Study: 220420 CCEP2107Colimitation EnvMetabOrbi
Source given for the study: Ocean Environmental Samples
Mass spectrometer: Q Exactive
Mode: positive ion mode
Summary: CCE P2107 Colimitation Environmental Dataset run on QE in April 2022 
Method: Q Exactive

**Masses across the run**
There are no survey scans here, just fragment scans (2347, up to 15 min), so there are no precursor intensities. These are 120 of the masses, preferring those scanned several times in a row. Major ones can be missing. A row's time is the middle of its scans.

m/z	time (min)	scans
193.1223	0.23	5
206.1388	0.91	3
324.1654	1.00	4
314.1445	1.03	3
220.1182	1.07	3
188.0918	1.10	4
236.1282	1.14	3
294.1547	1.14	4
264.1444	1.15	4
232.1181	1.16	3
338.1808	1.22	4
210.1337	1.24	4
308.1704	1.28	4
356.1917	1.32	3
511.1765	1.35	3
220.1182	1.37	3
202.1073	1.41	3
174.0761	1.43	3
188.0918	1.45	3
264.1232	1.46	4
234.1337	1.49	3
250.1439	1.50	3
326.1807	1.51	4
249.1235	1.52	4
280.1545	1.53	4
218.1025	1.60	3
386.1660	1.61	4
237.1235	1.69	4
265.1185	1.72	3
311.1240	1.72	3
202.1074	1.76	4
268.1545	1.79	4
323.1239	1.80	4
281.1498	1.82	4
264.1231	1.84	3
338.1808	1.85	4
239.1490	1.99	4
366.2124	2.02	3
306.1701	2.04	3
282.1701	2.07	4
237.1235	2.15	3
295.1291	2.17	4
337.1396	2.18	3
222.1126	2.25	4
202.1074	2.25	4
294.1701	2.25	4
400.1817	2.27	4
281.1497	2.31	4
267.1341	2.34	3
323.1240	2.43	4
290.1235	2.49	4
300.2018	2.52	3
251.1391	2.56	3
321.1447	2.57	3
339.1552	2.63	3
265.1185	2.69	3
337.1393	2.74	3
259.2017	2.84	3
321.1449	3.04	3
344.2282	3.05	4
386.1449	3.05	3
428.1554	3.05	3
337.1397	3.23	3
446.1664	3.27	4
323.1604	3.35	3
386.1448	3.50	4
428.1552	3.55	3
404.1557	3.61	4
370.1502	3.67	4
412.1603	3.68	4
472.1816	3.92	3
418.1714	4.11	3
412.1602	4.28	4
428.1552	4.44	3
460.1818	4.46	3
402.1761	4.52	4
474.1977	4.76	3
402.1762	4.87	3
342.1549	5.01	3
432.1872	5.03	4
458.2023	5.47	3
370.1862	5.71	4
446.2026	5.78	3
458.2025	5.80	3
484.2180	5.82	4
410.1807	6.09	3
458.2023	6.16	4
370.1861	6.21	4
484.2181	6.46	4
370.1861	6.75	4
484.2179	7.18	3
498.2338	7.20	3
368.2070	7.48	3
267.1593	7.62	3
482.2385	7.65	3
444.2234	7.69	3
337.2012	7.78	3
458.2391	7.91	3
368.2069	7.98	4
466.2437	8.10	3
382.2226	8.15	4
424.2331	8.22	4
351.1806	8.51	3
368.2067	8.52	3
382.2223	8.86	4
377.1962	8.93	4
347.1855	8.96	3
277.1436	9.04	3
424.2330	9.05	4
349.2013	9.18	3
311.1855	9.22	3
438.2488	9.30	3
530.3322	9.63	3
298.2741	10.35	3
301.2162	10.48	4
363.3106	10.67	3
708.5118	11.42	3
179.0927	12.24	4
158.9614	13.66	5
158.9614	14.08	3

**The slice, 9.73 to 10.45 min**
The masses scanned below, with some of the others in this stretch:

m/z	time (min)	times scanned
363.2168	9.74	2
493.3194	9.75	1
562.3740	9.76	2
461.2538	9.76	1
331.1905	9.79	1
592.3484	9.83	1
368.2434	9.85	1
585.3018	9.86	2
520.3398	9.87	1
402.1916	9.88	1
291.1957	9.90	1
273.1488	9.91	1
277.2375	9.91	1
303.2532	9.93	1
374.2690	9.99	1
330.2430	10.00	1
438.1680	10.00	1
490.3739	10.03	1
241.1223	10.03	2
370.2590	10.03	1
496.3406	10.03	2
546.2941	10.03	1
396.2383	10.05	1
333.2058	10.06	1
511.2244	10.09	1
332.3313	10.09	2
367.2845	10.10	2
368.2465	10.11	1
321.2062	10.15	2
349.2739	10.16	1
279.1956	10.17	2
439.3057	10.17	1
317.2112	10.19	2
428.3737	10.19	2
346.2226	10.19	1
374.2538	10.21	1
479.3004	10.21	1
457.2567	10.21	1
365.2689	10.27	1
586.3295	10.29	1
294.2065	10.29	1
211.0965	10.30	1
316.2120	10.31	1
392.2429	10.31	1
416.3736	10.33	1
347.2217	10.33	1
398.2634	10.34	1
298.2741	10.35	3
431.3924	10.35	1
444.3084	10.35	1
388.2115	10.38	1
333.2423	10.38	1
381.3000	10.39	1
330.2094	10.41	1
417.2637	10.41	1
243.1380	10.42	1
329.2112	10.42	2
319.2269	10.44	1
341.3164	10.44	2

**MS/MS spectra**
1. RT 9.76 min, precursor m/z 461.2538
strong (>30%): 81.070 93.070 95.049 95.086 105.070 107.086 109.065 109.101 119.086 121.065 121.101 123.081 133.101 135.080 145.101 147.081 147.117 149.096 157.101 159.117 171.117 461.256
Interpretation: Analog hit: Atranone B | COC1=C(C(C)C)C2CC=C(C)C3OC(C)(O)C4C(=O)OC(=C(C)CCC2(C)OC1=O)C34 | [M+H]+ | delta +14.0157 | +CH2. Likely C26H36O7, observed as [M+H]+. The scaffold is a hypothesis.
Peaks:
  81.070 C6H9+
  93.070 C7H9+
  95.049 C6H7O+
  95.086 C7H11+
  105.070 C8H9+
  107.086 C8H11+
  109.065 C7H9O+
  109.101 C8H13+
  119.086 C9H11+
  121.065 C8H9O+
  121.101 C9H13+
  123.081 C8H11O+
  133.101 C10H13+
  135.080 C9H11O+
  145.101 C11H13+
  147.081 C10H11O+
  147.117 C11H15+
  149.096 C10H13O+
  157.101 C12H13+
  159.117 C12H15+
  171.117 C13H15+
  461.256 precursor

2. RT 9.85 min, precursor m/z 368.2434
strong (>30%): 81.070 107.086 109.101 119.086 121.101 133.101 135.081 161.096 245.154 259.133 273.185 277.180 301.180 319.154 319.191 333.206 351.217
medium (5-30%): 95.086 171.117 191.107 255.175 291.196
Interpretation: Ion C20H34NO5+, likely [M+NH4]+ of C20H30O5; structure open. Estimated probability 1.00.
Peaks:
  81.070 C6H9+
  95.086 C7H11+
  107.086 C8H11+
  109.101 C8H13+
  119.086 C9H11+
  121.101 C9H13+
  133.101 C10H13+
  135.081 C9H11O+
  161.096 C11H13O+
  171.117 C13H15+
  191.107 C12H15O2+
  255.175 C18H23O+
  273.185 C18H25O2+
  277.180 C17H25O3+
  291.196 C18H27O3+
  301.180 C19H25O3+
  319.191 C19H27O4+
  333.206 C20H29O4+
  351.217 C20H31O5+

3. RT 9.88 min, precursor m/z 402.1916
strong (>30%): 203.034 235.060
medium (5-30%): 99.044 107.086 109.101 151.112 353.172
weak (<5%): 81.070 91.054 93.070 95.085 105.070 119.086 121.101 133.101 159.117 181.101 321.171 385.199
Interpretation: Ion formula probably C22H28NO6+. This ion alone may not settle the call. Estimated probability 0.66.
Peaks:
  99.044 C5H7O2+
  107.086 C8H11+
  109.101 C8H13+
  151.112 C10H15O+
  181.101 C14H13+
  203.034 C11H7O4+
  235.060 C12H11O5+

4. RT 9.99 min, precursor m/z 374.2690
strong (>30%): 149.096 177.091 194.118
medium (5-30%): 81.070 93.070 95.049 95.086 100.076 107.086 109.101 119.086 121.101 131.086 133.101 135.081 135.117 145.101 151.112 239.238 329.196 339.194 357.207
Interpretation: The ion is C23H36NO3+. Estimated probability 0.99.
Peaks:
  81.070 C6H9+
  93.070 C7H9+
  95.049 C6H7O+
  95.086 C7H11+
  100.076 C5H10NO+
  107.086 C8H11+
  109.101 C8H13+
  119.086 C9H11+
  121.101 C9H13+
  131.086 C10H11+
  133.101 C10H13+
  135.081 C9H11O+
  135.117 C10H15+
  145.101 C11H13+
  149.096 C10H13O+
  151.112 C10H15O+
  177.091 C11H13O2+
  194.118 C11H16NO2+
  239.238 C16H31O+

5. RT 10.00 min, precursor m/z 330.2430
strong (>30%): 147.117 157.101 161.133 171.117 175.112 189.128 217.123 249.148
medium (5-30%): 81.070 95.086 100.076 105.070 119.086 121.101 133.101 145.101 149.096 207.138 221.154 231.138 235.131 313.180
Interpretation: Ion C21H32NO2+, likely [M+H]+ of C21H31NO2; structure open. This scan alone may not settle the call. Estimated probability 0.80.
Peaks:
  81.070 C6H9+
  95.086 C7H11+
  100.076 C5H10NO+
  105.070 C8H9+
  119.086 C9H11+
  121.101 C9H13+
  133.101 C10H13+
  145.101 C11H13+
  147.117 C11H15+
  149.096 C10H13O+
  157.101 C12H13+
  161.133 C12H17+
  171.117 C13H15+
  175.112 C12H15O+
  189.128 C13H17O+
  207.138 C13H19O2+
  217.123 C14H17O2+
  221.154 C14H21O2+
  231.138 C15H19O2+

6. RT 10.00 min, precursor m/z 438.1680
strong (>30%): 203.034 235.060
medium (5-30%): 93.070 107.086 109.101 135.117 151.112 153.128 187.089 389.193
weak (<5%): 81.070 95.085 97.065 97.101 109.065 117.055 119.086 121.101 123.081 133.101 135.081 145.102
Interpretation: Small ions: 153.128 C10H17O+, 151.112 C10H15O+, 135.117 C10H15+, 109.101 C8H13+, 107.086 C8H11+, 93.070 C7H9+. Candidate ion formulas, none certain: C21H29NO7P+, score 0.38.

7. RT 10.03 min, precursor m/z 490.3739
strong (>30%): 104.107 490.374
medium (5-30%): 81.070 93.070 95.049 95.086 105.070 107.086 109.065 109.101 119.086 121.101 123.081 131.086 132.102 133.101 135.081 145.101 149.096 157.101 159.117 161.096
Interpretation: Ion formula probably C26H52NO7+. Estimated probability 0.56.
Peaks:
  81.070 C6H9+
  93.070 C7H9+
  95.049 C6H7O+
  95.086 C7H11+
  104.107 C5H14NO+
  105.070 C8H9+
  107.086 C8H11+
  109.065 C7H9O+
  109.101 C8H13+
  119.086 C9H11+
  121.101 C9H13+
  123.081 C8H11O+
  131.086 C10H11+
  132.102 C6H14NO2+
  133.101 C10H13+
  135.081 C9H11O+
  145.101 C11H13+
  149.096 C10H13O+
  157.101 C12H13+
  159.117 C12H15+
  161.096 C11H13O+
  490.374 precursor

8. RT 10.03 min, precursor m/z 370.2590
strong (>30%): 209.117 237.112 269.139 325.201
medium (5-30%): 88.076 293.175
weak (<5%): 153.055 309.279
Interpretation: Ion formula probably C20H36NO5+. Estimated probability 0.58.
Peaks:
  209.117 C12H17O3+
  269.139 C14H21O5+
  293.175 C17H25O4+
  325.201 C18H29O5+

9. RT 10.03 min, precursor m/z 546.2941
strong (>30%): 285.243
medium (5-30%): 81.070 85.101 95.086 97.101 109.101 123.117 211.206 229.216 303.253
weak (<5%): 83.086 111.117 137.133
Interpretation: Tentatively the lipid SQMG 14:0 (C23H44O11S, [M+NH4]+). Estimated probability 0.67.
Peaks:
  81.070 C6H9+
  85.101 C6H13+
  95.086 C7H11+
  97.101 C7H13+
  109.101 C8H13+
  111.117 C8H15+
  123.117 C9H15+
  211.206 C14H27O+
  229.216 C14H29O2+
  285.243 C17H33O3+
  303.253 C17H35O4+

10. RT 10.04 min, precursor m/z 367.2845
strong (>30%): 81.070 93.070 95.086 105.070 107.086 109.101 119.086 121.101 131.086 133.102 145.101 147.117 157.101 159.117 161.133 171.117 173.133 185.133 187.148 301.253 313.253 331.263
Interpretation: The ion is C22H39O4+. Estimated probability 1.00.
Peaks:
  81.070 C6H9+
  93.070 C7H9+
  95.086 C7H11+
  105.070 C8H9+
  107.086 C8H11+
  109.101 C8H13+
  119.086 C9H11+
  121.101 C9H13+
  131.086 C10H11+
  133.102 C10H13+
  145.101 C11H13+
  147.117 C11H15+
  157.101 C12H13+
  159.117 C12H15+
  161.133 C12H17+
  171.117 C13H15+
  173.133 C13H17+
  185.133 C14H17+
  187.148 C14H19+
  301.253 C21H33O+
  313.253 C22H33O+
  331.263 C22H35O2+

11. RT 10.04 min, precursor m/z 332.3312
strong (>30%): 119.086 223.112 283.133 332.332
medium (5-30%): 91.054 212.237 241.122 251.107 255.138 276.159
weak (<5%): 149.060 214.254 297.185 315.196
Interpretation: The ion is C23H42N+. This scan alone may not settle the call. Some main peaks are unassigned, so the spectrum may be mixed.

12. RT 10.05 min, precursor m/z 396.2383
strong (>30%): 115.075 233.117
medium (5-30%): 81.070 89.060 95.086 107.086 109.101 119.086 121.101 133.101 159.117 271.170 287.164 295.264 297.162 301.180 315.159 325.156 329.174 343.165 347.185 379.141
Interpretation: Ion C21H34NO6+, likely [M+NH4]+ of C21H30O6; structure open. Estimated probability 0.77.
Peaks:
  81.070 C6H9+
  95.086 C7H11+
  107.086 C8H11+
  109.101 C8H13+
  115.075 C6H11O2+
  119.086 C9H11+
  121.101 C9H13+
  133.101 C10H13+
  159.117 C12H15+
  233.117 C14H17O3+
  271.170 C18H23O2+
  287.164 C18H23O3+
  301.180 C19H25O3+
  315.159 C19H23O4+
  347.185 C20H27O5+

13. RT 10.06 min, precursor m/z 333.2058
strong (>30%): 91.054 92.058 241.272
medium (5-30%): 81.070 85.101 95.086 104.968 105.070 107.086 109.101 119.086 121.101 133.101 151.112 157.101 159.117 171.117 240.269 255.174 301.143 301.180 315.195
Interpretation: Ion C20H29O4+, likely [M+H]+ of C20H28O4; structure open. Estimated probability 0.82.
Peaks:
  81.070 C6H9+
  85.101 C6H13+
  91.054 C7H7+
  95.086 C7H11+
  105.070 C8H9+
  107.086 C8H11+
  109.101 C8H13+
  119.086 C9H11+
  121.101 C9H13+
  133.101 C10H13+
  151.112 C10H15O+
  157.101 C12H13+
  159.117 C12H15+
  171.117 C13H15+
  255.174 C18H23O+
  301.180 C19H25O3+
  315.195 C20H27O3+

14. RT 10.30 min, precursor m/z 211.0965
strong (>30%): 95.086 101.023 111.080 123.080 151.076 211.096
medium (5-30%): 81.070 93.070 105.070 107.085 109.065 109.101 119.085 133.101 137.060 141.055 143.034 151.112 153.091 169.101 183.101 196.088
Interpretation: The ion is C11H15O4+. Estimated probability 1.00.
Peaks:
  81.070 C6H9+
  93.070 C7H9+
  95.086 C7H11+
  101.023 C4H5O3+
  105.070 C8H9+
  107.085 C8H11+
  109.065 C7H9O+
  109.101 C8H13+
  111.080 C7H11O+
  119.085 C9H11+
  123.080 C8H11O+
  133.101 C10H13+
  137.060 C8H9O2+
  141.055 C7H9O3+
  143.034 C6H7O4+
  151.076 C9H11O2+
  153.091 C9H13O2+
  183.101 C10H15O3+
  211.096 precursor

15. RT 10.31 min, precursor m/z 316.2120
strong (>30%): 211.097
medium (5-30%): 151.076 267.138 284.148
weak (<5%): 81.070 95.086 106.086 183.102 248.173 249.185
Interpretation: Ion C16H30NO5+, likely [M+NH4]+ of C16H26O5; structure open. Some main peaks are unassigned, so the spectrum may be mixed.

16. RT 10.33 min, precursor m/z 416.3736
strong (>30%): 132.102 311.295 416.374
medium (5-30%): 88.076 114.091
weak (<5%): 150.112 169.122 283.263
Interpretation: [M+H]+ of C24H49NO4; a weak lead is CCCCCCCCCCCCCCCCCC(=O)OCCN(CCO)CCO or something close to it. Estimated probability 0.64. Class: Fatty Acyls.
Peaks:
  88.076 C4H10NO+
  114.091 C6H12NO+
  132.102 C6H14NO2+
  169.122 C10H17O2+
  283.263 C18H35O2+
  311.295 C20H39O2+
  416.374 precursor

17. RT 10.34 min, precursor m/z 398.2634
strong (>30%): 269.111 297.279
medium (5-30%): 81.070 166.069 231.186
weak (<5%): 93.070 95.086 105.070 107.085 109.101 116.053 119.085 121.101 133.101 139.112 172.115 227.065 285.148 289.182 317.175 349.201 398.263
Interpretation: Ion formula probably C24H36N3S+. Some main peaks are unassigned, so the spectrum may be mixed.

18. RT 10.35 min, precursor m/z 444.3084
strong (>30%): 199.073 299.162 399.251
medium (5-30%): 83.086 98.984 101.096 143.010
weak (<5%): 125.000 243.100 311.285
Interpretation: Ion C20H47NO7P+, likely [M+NH4]+ of C20H43O7P; structure open. Estimated probability 0.83.
Peaks:
  83.086 C6H11+
  98.984 H4O4P+
  101.096 C6H13O+
  125.000 C2H6O4P+
  143.010 C2H8O5P+
  199.073 C6H16O5P+
  299.162 C12H28O6P+
  399.251 C18H40O7P+
Possible structures for C20H43O7P [M+NH4]+ (probability):
  CCCCCCOCCOP(=O)(OCCOCCCC)OCCOCCCC (in silico): 10%
  not listed: 90%

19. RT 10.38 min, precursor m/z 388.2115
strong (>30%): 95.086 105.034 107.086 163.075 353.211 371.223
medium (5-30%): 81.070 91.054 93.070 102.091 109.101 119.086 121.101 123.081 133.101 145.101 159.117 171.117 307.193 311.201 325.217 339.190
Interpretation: The ion is C22H30NO5+. This scan alone may not settle the call. Estimated probability 0.94.
Peaks:
  81.070 C6H9+
  91.054 C7H7+
  93.070 C7H9+
  95.086 C7H11+
  105.034 C7H5O+
  107.086 C8H11+
  109.101 C8H13+
  119.086 C9H11+
  121.101 C9H13+
  123.081 C8H11O+
  133.101 C10H13+
  145.101 C11H13+
  159.117 C12H15+
  163.075 C10H11O2+
  171.117 C13H15+
  307.193 C21H25NO+•
  311.201 C21H27O2+

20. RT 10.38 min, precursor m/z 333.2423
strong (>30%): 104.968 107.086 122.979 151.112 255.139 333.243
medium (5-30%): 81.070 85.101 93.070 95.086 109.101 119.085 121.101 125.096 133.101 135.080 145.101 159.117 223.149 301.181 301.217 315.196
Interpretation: Ion C21H33O3+, likely [M+H]+ of C21H32O3; structure open. Estimated probability 0.85.
Peaks:
  81.070 C6H9+
  85.101 C6H13+
  93.070 C7H9+
  95.086 C7H11+
  107.086 C8H11+
  109.101 C8H13+
  119.085 C9H11+
  121.101 C9H13+
  125.096 C8H13O+
  133.101 C10H13+
  135.080 C9H11O+
  145.101 C11H13+
  151.112 C10H15O+
  159.117 C12H15+
  301.217 C20H29O2+
  333.243 precursor

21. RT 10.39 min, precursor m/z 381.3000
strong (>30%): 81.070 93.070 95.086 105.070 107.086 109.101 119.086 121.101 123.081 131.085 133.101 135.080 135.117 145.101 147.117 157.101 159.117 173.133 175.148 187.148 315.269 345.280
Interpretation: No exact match. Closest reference: Radiclonic acid, CCC(C)CC(C)CC(CO)CC(C)C=C(C)C=C(CC(C)C(=O)O)C(=O)O ([M+H]+ 397.2949), shifted by -15.9949 (-O). Formula C23H40O4, [M+H]+. The formula is firmer than the structure.
Peaks:
  81.070 C6H9+
  93.070 C7H9+
  95.086 C7H11+
  105.070 C8H9+
  107.086 C8H11+
  109.101 C8H13+
  119.086 C9H11+
  121.101 C9H13+
  123.081 C8H11O+
  131.085 C10H11+
  133.101 C10H13+
  135.080 C9H11O+
  135.117 C10H15+
  145.101 C11H13+
  147.117 C11H15+
  157.101 C12H13+
  159.117 C12H15+
  173.133 C13H17+
  175.148 C13H19+
  187.148 C14H19+
  315.269 C22H35O+
  345.280 C23H37O2+

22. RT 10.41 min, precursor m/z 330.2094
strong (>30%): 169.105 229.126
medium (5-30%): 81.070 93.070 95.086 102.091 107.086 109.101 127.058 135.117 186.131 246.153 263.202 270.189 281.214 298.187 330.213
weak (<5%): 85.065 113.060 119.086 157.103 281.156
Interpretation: Ion C17H32NO3S+, likely [M+H]+ of C17H31NO3S; structure open. Estimated probability 0.90.
Peaks:
  81.070 C6H9+
  85.065 C5H9O+
  93.070 C7H9+
  95.086 C7H11+
  102.091 C5H12NO+
  107.086 C8H11+
  109.101 C8H13+
  127.058 C7H11S+
  135.117 C10H15+
  169.105 C10H17S+
  186.131 C10H20NS+
  229.126 C12H21O2S+
  246.153 C12H24NO2S+
  263.202 C17H27O2+
  270.189 C15H28NOS+
  330.213 precursor

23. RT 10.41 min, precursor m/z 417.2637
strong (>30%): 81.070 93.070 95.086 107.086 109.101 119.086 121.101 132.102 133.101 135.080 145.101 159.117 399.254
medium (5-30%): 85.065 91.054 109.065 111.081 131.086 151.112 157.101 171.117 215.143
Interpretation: The ion is C25H37O5+. Estimated probability 0.99.
Peaks:
  81.070 C6H9+
  85.065 C5H9O+
  91.054 C7H7+
  93.070 C7H9+
  95.086 C7H11+
  107.086 C8H11+
  109.065 C7H9O+
  109.101 C8H13+
  111.081 C7H11O+
  119.086 C9H11+
  121.101 C9H13+
  131.086 C10H11+
  133.101 C10H13+
  135.080 C9H11O+
  145.101 C11H13+
  151.112 C10H15O+
  157.101 C12H13+
  159.117 C12H15+
  171.117 C13H15+
  215.143 C15H19O+
  399.254 C25H35O4+

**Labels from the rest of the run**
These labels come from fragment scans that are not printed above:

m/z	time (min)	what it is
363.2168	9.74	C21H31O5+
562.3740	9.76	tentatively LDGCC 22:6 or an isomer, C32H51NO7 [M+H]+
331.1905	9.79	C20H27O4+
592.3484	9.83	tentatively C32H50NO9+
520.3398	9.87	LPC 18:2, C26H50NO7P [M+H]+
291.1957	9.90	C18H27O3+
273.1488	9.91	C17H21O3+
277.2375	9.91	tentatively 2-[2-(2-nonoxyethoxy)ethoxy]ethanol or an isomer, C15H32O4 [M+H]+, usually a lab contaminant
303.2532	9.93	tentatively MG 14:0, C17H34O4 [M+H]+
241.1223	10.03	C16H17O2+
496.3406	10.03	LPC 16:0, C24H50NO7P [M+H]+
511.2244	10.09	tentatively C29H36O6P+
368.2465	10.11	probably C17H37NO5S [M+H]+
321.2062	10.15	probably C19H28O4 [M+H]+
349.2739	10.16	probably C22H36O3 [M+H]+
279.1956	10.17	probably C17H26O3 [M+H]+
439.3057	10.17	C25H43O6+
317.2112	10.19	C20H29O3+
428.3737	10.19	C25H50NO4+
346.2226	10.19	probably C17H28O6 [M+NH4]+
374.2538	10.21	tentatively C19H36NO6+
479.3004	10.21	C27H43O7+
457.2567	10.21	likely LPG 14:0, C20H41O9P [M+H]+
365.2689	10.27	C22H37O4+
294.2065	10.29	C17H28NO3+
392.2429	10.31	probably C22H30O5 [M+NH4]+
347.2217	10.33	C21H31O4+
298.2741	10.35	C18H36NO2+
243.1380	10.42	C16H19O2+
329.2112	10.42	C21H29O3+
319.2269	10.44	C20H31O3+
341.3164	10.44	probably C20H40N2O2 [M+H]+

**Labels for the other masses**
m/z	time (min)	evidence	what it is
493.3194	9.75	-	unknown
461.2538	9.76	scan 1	probably C26H36O7 [M+H]+
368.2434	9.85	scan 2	probably C20H30O5 [M+NH4]+
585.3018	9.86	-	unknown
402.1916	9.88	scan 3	tentatively C22H28NO6+
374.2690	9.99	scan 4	C23H36NO3+
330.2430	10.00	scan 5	probably C21H31NO2 [M+H]+
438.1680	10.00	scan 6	unknown
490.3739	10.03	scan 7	tentatively C26H52NO7+
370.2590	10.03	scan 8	tentatively C20H36NO5+
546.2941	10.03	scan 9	tentatively SQMG 14:0, C23H44O11S [M+NH4]+
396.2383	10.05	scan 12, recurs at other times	probably C21H30O6 [M+NH4]+ (perhaps background, or a peak's tail)
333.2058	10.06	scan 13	probably C20H28O4 [M+H]+
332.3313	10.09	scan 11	probably C23H42N+ (the spectrum may be mixed)
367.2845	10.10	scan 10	C22H39O4+
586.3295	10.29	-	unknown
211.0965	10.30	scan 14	C11H15O4+
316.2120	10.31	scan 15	probably C16H26O5 [M+NH4]+ (the spectrum may be mixed)
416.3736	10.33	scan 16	tentatively CCCCCCCCCCCCCCCCCC(=O)OCCN(CCO)CCO or an isomer, C24H49NO4 [M+H]+, usually a lab contaminant
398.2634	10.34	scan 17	tentatively C24H36N3S+ (the spectrum may be mixed)
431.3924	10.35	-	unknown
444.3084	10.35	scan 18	probably C20H43O7P [M+NH4]+
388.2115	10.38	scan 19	probably C22H30NO5+
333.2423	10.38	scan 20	probably C21H32O3 [M+H]+
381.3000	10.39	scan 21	probably C23H40O4 [M+H]+
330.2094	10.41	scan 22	probably C17H31NO3S [M+H]+
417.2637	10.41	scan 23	C25H37O5+